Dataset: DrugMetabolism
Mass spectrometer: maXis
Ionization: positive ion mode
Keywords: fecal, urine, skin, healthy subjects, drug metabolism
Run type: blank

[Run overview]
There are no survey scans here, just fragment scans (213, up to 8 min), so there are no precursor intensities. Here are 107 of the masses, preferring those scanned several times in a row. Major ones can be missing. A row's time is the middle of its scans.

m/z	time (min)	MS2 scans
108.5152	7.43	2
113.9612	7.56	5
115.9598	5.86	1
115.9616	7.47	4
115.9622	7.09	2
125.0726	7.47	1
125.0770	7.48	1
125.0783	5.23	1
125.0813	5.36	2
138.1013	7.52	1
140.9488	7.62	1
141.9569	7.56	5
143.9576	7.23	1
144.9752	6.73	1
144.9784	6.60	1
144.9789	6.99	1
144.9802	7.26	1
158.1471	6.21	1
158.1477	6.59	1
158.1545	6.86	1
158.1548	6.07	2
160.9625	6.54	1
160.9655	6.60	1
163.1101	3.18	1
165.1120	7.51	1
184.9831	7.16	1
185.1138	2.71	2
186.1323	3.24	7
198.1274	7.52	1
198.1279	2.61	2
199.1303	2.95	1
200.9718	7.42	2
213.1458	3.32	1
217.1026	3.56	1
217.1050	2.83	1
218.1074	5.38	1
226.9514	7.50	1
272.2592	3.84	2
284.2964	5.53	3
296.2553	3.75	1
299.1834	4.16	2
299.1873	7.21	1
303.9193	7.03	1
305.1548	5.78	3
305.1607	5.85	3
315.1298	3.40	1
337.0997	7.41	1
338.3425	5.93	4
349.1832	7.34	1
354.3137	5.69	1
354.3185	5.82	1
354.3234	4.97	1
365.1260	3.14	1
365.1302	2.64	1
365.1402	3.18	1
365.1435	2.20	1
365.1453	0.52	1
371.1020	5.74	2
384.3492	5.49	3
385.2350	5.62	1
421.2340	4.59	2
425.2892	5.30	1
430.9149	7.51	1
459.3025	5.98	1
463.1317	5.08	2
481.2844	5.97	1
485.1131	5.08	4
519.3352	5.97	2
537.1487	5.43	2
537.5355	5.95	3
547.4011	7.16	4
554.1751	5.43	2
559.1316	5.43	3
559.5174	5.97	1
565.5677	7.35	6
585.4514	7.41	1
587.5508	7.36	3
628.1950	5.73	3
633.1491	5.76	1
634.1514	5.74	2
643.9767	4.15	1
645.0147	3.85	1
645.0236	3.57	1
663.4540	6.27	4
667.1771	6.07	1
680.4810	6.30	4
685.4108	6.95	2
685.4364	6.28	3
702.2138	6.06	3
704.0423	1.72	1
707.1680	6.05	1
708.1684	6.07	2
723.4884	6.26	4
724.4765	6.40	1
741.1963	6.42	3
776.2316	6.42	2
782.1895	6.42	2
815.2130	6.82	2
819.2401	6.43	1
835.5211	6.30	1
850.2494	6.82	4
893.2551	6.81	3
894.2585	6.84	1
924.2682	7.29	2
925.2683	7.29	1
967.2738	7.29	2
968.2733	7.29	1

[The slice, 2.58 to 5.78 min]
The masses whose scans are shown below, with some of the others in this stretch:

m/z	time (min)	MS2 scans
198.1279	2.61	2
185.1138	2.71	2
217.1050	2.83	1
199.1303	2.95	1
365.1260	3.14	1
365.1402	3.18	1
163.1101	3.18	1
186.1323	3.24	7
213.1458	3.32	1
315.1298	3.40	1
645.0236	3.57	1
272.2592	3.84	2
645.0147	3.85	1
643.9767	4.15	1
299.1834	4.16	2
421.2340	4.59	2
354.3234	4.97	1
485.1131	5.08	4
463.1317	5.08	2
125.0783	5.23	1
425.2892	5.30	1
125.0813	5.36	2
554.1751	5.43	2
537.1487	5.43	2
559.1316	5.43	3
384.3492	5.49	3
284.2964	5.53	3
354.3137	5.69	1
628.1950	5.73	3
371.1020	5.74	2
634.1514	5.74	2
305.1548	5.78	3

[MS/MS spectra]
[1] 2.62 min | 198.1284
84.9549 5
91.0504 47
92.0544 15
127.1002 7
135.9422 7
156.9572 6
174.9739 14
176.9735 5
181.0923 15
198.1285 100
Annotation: Ion formula probably C14H16N+. This scan alone may not settle the call.

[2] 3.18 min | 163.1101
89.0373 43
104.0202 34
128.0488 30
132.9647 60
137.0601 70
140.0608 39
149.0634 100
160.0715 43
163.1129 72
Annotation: Ion formula probably C11H15O+. This scan alone may not settle the call. Much of the strong signal is not assigned to this ion.

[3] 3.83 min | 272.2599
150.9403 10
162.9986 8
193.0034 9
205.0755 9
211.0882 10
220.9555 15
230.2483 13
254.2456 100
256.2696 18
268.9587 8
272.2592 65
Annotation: Ion formula probably C16H34NO2+.
Peaks:
- 272.2592 C16H34NO2+ (precursor)
- 254.2456 C16H32NO+ (loss of H2O)
- 230.2483 C14H32NO+ (loss of C2H2O)

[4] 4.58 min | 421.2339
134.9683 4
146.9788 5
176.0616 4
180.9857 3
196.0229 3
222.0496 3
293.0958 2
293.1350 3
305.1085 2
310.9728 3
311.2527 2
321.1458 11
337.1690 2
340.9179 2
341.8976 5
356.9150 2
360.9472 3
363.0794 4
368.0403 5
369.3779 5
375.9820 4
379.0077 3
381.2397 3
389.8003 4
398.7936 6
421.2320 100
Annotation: Tentatively Tri(butoxyethyl)phosphate, CCCCOCCOP(=O)(OCCOCCCC)OCCOCCCC (C18H39O7P, [M+Na]+).

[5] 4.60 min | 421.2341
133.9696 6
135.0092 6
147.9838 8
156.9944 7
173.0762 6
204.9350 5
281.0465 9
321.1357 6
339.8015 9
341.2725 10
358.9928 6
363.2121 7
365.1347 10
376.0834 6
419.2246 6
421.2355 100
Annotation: Ion formula probably C18H39NaO7P+. This scan alone may not settle the call.

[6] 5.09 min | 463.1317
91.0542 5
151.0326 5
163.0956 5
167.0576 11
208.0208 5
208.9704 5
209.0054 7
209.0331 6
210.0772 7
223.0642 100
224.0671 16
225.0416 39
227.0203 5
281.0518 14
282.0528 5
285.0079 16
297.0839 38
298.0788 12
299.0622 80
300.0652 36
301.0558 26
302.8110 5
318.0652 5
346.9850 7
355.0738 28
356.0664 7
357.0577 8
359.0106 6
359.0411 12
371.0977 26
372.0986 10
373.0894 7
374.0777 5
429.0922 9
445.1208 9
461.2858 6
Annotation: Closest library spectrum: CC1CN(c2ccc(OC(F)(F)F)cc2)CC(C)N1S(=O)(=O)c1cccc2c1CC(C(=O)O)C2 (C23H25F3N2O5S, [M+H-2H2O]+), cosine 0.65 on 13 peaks; too weak to name it. No confident formula.

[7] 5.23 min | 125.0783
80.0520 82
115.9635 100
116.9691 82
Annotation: Likely inorganic or metal-containing ion. This scan alone may not settle the call.

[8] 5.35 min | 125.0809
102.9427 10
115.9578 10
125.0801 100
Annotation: Likely inorganic or metal-containing ion. This scan alone may not settle the call.

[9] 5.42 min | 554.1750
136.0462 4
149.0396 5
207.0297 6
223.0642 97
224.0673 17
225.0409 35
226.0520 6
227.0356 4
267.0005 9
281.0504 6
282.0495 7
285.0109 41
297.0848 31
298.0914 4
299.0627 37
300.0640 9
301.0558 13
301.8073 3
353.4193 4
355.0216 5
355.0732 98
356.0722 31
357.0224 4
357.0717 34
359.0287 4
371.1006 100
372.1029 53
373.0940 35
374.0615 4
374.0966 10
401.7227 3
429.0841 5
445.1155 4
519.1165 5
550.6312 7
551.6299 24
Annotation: Likely siloxane background ion.

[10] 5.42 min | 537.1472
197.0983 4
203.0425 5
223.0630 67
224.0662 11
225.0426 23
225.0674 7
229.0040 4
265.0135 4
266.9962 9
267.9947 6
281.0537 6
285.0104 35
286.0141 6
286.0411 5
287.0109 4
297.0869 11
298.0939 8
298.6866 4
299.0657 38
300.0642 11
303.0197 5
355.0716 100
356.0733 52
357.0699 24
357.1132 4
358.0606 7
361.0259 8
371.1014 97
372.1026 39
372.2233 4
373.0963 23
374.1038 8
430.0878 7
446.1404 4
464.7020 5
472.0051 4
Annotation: Likely siloxane background ion.

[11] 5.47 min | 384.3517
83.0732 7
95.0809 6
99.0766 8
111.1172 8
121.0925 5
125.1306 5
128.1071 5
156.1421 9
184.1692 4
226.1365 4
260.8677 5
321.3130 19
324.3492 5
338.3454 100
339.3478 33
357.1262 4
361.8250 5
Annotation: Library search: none. No confident formula. Mass differences fit CH2O2 to 338.3454.

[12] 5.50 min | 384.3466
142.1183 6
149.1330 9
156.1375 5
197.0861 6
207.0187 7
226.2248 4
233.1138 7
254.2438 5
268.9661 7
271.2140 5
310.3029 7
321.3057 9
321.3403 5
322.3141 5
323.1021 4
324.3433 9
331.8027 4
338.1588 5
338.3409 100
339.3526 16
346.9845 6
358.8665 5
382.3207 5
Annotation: Ion formula probably C23H46NO3+.
Peaks:
- 338.3409 C22H44NO+ (loss of CH2O2)
- 156.1375 C9H18NO+
- 149.1330 C11H17+

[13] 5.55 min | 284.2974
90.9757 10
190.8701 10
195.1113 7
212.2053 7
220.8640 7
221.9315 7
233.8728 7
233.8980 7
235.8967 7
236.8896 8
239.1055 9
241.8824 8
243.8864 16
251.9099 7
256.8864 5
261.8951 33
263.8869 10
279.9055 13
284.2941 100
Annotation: Ion formula probably C18H38NO+. This scan alone may not settle the call.

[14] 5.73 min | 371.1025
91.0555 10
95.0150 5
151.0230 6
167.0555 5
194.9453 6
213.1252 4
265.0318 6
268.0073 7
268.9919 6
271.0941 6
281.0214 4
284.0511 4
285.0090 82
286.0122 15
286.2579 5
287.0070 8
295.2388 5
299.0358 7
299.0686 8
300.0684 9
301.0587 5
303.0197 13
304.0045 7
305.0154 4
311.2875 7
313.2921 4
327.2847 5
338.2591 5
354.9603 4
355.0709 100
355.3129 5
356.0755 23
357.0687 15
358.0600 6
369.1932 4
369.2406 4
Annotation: Likely siloxane background ion.

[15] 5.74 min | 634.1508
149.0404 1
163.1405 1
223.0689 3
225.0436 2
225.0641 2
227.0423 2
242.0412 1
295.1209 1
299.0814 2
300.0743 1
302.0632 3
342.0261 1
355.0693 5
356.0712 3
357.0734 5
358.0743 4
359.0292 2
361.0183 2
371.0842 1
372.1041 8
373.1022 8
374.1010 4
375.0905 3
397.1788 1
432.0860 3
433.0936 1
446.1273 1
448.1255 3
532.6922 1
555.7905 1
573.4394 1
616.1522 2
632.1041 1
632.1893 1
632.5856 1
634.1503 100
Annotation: Ion formula probably C27H30NaO16+. What was isolated is the M+1 isotope of that ion.

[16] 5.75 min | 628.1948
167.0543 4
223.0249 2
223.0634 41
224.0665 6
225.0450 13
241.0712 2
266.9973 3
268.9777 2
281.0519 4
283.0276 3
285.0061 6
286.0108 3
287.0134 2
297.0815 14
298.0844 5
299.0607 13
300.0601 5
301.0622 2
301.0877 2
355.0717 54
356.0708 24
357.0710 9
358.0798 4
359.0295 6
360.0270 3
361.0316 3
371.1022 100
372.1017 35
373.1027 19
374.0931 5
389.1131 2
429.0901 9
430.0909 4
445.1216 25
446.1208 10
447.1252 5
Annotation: Likely siloxane background ion.

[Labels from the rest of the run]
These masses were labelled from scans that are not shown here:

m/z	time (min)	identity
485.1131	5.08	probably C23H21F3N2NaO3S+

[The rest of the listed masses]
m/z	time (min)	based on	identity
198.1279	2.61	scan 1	tentatively C14H16N+
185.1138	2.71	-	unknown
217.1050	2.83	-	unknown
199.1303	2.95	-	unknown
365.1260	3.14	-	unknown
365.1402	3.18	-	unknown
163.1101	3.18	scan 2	tentatively C11H15O+ (the spectrum may be mixed)
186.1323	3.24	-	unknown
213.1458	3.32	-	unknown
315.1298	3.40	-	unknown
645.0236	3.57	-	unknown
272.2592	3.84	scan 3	tentatively C16H34NO2+
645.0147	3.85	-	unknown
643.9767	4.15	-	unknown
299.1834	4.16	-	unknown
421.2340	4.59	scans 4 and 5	tentatively Tri(butoxyethyl)phosphate, C18H39O7P [M+Na]+, usually a lab contaminant
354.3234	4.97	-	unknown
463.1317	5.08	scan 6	unknown
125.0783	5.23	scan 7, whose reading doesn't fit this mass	unknown
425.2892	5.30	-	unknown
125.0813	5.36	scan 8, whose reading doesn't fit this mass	unknown
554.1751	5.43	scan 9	probably a siloxane background ion
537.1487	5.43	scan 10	probably a siloxane background ion
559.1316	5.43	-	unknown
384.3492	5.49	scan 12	tentatively C23H46NO3+
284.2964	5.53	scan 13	tentatively C18H38NO+
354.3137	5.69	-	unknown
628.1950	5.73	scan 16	probably a siloxane background ion
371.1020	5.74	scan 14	probably a siloxane background ion
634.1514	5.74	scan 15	perhaps an isotope peak of C27H30NaO16+
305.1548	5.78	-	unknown